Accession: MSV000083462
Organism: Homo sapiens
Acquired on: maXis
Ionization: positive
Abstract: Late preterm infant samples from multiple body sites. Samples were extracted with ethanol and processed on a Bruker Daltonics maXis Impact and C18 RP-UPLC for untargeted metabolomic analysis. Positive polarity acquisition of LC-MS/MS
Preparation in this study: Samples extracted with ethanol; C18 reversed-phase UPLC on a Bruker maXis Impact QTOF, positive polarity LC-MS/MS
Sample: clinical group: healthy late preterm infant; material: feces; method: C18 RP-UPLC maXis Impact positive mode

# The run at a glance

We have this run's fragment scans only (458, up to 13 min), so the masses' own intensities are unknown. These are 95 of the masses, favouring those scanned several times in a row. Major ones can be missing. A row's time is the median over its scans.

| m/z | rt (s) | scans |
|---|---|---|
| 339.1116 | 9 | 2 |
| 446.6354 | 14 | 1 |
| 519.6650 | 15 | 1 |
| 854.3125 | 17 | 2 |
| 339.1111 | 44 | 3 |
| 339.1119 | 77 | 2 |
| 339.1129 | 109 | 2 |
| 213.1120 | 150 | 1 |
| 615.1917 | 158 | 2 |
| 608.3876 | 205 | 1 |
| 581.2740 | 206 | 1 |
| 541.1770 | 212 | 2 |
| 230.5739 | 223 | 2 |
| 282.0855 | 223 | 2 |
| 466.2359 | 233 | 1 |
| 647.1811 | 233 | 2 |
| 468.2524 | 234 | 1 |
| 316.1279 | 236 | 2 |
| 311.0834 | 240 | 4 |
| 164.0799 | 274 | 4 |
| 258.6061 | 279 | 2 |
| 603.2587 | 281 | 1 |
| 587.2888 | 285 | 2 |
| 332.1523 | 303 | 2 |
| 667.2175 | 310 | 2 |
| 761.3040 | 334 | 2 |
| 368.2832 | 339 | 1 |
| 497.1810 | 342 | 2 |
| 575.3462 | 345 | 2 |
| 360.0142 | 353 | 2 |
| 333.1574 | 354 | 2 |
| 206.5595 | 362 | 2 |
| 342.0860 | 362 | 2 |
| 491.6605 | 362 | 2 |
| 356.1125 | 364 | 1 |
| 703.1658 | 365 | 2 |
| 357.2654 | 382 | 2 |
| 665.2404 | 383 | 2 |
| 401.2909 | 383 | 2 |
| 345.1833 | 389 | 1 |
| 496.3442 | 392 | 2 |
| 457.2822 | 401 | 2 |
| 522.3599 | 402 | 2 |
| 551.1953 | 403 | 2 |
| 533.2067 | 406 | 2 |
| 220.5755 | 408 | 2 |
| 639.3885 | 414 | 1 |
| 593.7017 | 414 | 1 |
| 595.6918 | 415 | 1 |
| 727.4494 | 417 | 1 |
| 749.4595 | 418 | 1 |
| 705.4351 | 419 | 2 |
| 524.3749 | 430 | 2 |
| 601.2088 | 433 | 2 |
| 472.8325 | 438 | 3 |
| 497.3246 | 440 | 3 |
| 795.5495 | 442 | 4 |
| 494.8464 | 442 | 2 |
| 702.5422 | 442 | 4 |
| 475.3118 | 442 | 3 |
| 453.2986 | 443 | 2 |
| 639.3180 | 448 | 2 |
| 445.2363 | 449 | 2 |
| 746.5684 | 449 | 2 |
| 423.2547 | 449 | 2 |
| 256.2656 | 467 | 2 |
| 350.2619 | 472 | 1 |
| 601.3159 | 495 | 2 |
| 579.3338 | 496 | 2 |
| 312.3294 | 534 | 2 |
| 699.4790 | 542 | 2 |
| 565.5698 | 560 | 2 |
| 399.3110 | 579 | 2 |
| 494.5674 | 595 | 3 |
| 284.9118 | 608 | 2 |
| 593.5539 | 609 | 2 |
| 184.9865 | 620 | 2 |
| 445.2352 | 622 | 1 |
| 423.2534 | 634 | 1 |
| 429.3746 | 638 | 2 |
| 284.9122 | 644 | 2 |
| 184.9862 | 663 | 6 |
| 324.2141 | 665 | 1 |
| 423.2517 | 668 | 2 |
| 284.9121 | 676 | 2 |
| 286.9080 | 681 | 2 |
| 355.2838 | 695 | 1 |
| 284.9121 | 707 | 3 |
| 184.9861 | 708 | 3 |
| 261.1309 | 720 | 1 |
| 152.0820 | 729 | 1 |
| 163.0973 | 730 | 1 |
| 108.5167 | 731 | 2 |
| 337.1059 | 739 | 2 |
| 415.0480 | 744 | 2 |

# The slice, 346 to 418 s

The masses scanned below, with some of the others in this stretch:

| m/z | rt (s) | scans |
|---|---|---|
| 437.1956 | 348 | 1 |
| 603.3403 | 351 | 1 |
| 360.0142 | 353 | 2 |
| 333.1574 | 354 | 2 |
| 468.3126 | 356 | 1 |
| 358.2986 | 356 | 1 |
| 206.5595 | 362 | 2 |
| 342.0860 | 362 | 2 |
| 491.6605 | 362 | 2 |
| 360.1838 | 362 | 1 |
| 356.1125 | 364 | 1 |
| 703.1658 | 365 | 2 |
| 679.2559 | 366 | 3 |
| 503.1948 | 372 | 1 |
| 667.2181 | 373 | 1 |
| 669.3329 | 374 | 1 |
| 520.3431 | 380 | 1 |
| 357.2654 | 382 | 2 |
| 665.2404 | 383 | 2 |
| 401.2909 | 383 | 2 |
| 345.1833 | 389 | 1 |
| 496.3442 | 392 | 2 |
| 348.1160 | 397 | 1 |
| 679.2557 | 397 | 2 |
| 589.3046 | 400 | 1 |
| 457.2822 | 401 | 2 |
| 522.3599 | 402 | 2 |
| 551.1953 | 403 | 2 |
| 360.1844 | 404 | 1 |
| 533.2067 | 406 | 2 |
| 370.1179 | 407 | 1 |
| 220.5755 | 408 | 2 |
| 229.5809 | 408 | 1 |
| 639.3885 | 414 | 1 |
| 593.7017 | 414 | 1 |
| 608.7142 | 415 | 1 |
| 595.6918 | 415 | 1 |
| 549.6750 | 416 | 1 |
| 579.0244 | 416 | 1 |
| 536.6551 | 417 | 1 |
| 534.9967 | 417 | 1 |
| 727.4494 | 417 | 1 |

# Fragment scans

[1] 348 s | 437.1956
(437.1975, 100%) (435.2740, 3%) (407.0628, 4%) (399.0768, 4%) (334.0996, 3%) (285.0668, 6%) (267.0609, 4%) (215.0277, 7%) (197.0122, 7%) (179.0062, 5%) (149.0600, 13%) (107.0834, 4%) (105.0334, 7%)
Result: Ion formula probably C24H30NaO6+. This scan alone may not settle the call.

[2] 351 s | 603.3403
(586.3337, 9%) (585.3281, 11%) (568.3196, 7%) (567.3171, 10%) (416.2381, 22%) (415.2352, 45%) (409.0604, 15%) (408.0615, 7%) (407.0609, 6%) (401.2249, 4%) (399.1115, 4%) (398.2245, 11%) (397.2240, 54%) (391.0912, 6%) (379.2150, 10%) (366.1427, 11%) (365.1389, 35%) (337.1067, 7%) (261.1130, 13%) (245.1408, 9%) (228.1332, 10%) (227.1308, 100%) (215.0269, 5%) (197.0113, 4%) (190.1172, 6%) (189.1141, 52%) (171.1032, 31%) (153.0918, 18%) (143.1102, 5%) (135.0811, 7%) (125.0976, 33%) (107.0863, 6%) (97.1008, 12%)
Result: Ion formula probably C30H51O12+.
Annotated peaks:
- 97.1008: C7H13+
- 107.0863: C8H11+
- 125.0976: C8H13O+
- 135.0811: C9H11O+
- 153.0918: C9H13O2+
- 171.1032: C9H15O3+
- 189.1141: C9H17O4+
- 227.1308: C12H19O4+
- 245.1408: C12H21O5+
- 261.1130: C15H17O4+
- 379.2150: C21H31O6+
- 391.0912: C15H19O12+
- 397.2240: C21H33O7+
- 415.2352: C21H35O8+
- 567.3171: C30H47O10+
- 585.3281: C30H49O11+

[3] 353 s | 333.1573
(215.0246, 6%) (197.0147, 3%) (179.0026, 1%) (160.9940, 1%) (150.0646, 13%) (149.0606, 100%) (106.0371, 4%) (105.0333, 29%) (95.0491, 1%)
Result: Ion formula probably C16H21N4O4+. The call may need more than this one scan.
Structure candidates for C16H20N4O4 [M+H]+, most likely first:
- 27% Glutaminyl-tryptophan, NC(=O)CCC(N)C(=O)NC(Cc1c[nH]c2ccccc12)C(=O)O
- 73% something else
Annotated peaks:
- 105.0333: C7H5O+
- 149.0606: C9H9O2+

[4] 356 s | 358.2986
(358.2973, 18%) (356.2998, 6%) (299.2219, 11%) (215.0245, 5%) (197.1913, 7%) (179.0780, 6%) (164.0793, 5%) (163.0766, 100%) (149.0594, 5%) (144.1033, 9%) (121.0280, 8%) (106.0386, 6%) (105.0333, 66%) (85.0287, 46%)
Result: Ion formula C20H40NO4+; adduct and structure open. Likely class: Fatty Acyls. This scan alone may not settle the call.
Annotated peaks:
- 85.0287: C4H5O2+
- 105.0333: C7H5O+
- 121.0280: C7H5O2+
- 144.1033: C7H14NO2+
- 149.0594: C9H9O2+
- 163.0766: C10H11O2+
- 197.1913: C13H25O+
- 299.2219: C17H31O4+
- 358.2973: C20H40NO4+ (precursor)

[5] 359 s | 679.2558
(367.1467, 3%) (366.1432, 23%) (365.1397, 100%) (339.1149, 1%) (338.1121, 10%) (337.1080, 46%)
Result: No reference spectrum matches. Candidate ion formulas, none certain: C33H43O15+, score 0.20; C40H39O10+, score 0.12.

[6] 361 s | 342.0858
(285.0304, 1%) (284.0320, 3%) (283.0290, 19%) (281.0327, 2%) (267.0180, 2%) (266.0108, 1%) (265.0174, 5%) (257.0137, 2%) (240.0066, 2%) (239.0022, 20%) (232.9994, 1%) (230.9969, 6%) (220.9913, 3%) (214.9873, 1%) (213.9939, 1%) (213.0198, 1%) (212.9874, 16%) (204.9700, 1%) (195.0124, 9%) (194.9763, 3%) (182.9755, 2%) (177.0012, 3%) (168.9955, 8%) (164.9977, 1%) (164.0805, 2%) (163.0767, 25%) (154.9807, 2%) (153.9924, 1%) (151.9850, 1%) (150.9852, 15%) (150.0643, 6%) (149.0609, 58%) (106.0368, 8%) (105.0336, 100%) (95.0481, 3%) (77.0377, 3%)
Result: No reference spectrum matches. Formula: undetermined.

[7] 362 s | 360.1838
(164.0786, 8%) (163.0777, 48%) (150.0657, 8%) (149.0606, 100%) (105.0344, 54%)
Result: Ion formula probably C20H26NO5+.
Annotated peaks:
- 105.0344: C7H5O+
- 149.0606: C9H9O2+

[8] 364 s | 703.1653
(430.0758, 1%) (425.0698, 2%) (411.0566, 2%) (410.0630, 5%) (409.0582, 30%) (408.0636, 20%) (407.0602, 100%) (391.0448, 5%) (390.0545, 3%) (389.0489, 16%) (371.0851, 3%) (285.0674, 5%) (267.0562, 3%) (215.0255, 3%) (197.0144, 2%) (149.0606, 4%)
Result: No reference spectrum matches. Candidate ion formulas, none certain: C29H36O18P+, score 0.25.

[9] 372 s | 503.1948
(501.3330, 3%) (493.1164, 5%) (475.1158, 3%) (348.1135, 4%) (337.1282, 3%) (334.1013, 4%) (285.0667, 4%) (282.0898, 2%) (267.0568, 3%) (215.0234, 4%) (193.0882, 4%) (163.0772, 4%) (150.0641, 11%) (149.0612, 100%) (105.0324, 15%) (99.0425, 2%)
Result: Likely formula C26H30O10 ([M+H]+, ion C26H31O10+). This scan alone may not settle the call.
Structure candidates for C26H30O10 [M+H]+, most likely first:
- 20% O=C(CCC(=O)OCCOCCOC(=O)c1ccccc1)OCCOCCOC(=O)c1ccccc1 (in silico)
- 80% something else
Annotated peaks:
- 105.0324: C7H5O+
- 149.0612: C9H9O2+

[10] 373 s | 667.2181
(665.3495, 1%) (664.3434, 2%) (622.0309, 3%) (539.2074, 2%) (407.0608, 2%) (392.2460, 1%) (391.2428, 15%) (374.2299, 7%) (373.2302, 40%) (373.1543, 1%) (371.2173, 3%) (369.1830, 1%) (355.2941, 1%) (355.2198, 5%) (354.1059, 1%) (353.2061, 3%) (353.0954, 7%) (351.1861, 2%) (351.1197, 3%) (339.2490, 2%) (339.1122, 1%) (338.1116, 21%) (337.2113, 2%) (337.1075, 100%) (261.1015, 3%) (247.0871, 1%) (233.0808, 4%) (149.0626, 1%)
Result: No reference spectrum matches. Candidate ion formulas, none certain: C31H40O14P+, score 0.09.

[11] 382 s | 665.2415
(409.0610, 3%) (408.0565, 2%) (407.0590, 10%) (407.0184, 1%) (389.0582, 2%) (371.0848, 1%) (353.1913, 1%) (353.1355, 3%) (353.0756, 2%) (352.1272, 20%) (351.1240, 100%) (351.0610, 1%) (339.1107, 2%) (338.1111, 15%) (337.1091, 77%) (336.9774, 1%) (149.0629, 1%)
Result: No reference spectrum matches. Candidate ion formulas, none certain: C30H42NaO15+, score 0.28.

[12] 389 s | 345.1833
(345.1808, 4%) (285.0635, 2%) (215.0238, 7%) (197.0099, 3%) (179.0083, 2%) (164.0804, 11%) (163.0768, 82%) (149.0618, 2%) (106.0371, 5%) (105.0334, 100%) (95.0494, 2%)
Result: Likely formula C15H31O5P ([M+Na]+, ion C15H31NaO5P+). Likely class: Organic phosphonic acids and derivatives. This scan alone may not settle the call.
Structure candidates for C15H31O5P [M+Na]+, most likely first:
- 33% butyl 3-dibutoxyphosphorylpropanoate, CCCCOC(=O)CCP(=O)(OCCCC)OCCCC
- 5% butyl 2-dibutoxyphosphorylpropanoate, CCCCOC(=O)C(C)P(=O)(OCCCC)OCCCC
- 62% something else
Annotated peaks:
- 105.0334: C7H5O+
- 163.0768: C10H11O2+
- 345.1808: C15H31NaO5P+ (precursor)

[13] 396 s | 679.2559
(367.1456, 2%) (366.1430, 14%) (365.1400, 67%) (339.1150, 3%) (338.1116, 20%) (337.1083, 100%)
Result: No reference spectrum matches. Candidate ion formulas, none certain: C33H43O15+, score 0.19; C40H39O10+, score 0.11.

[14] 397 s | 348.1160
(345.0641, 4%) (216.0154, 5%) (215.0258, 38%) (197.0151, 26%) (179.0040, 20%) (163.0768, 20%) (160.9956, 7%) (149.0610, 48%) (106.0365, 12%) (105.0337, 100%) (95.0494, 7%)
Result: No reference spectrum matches. Formula: undetermined.

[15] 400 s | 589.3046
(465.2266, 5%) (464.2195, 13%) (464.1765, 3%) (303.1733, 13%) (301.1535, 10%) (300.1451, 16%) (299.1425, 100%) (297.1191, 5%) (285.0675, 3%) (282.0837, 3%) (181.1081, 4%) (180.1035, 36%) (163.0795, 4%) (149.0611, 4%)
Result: [M+H]+ of C33H40N4O6; a weak lead is C=CC1=C(C)C(Cc2[nH]c(Cc3[nH]c(C=C4NC(=O)C(C)=C4CC)c(C)c3CCC(=O)O)c(CCC(=O)O)c2C)NC1=O or something close to it. Likely class: Tetrapyrroles and derivatives.
Annotated peaks:
- 180.1035: C10H14NO2+
- 297.1191: C12H17N4O5+
- 465.2266: C28H33O6+

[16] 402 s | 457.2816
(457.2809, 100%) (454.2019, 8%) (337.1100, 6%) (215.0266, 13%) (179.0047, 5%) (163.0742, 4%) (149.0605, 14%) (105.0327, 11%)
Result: Ion formula probably C22H42NaO8+. Another ion of the same compound would help confirm this.

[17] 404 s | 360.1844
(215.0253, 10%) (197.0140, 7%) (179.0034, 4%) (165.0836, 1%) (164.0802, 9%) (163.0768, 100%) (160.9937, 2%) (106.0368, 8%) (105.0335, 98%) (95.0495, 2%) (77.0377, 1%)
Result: Ion formula probably C20H26NO5+. Another ion of the same compound would help confirm this.
Annotated peaks:
- 105.0335: C7H5O+
- 163.0768: C10H11O2+

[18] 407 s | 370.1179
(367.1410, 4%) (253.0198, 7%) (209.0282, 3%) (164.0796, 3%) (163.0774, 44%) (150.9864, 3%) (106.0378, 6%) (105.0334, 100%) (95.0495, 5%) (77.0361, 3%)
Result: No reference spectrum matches. Formula: undetermined.

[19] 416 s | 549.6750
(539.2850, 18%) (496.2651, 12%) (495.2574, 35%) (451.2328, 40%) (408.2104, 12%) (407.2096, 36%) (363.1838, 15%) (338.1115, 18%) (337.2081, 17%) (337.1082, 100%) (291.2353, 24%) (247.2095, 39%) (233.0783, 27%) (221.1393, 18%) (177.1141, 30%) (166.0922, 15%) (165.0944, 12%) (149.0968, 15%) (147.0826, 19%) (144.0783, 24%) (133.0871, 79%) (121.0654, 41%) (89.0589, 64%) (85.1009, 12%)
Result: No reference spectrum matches. Formula: undetermined. By mass alone: 89.0589 C4H9O2+, 85.1009 C6H13+. Commonly read as 89.0589 (polyethylene glycol unit), though other structures fit.

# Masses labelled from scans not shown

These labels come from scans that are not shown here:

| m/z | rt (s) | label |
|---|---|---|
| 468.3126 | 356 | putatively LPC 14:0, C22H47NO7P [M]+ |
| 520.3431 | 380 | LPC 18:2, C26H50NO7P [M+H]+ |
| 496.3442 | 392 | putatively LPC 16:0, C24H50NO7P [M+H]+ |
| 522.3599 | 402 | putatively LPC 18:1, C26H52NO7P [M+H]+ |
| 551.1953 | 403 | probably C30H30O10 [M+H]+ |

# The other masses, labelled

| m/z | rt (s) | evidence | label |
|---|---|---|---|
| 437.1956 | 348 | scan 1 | tentatively C24H30NaO6+ |
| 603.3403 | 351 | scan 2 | tentatively C30H51O12+ |
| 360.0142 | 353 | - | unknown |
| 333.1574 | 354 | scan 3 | tentatively C16H21N4O4+ |
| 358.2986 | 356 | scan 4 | probably C20H40NO4+ |
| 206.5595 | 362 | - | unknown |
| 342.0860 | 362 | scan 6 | unknown |
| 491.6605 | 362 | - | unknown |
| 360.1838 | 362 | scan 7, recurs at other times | tentatively C20H26NO5+ (perhaps background, or a peak's tail) |
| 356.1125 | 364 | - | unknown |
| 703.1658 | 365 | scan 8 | unknown |
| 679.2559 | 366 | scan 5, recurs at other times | unknown (perhaps background, or a peak's tail) |
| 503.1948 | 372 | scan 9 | probably C26H30O10 [M+H]+ |
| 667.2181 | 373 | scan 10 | unknown |
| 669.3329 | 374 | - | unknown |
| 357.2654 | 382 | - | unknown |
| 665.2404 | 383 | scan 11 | unknown |
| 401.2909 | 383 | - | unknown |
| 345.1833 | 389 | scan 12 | probably C15H31O5P [M+Na]+ |
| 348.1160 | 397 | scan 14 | unknown |
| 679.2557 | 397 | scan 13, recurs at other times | unknown (perhaps background, or a peak's tail) |
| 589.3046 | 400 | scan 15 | tentatively C=CC1=C(C)C(Cc2[nH]c(Cc3[nH]c(C=C4NC(=O)C(C)=C4CC)c(C)c3CCC(=O)O)c(CCC(=O)O)c2C)NC1=O or an isomer, C33H40N4O6 [M+H]+ |
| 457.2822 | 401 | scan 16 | tentatively C22H42NaO8+ |
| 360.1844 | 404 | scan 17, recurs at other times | tentatively C20H26NO5+ (perhaps background, or a peak's tail) |
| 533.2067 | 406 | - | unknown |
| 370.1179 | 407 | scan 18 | unknown |
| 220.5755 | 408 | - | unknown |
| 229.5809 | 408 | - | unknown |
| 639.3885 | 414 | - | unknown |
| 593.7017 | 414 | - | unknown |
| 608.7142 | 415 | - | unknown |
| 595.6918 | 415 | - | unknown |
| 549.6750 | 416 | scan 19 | unknown |
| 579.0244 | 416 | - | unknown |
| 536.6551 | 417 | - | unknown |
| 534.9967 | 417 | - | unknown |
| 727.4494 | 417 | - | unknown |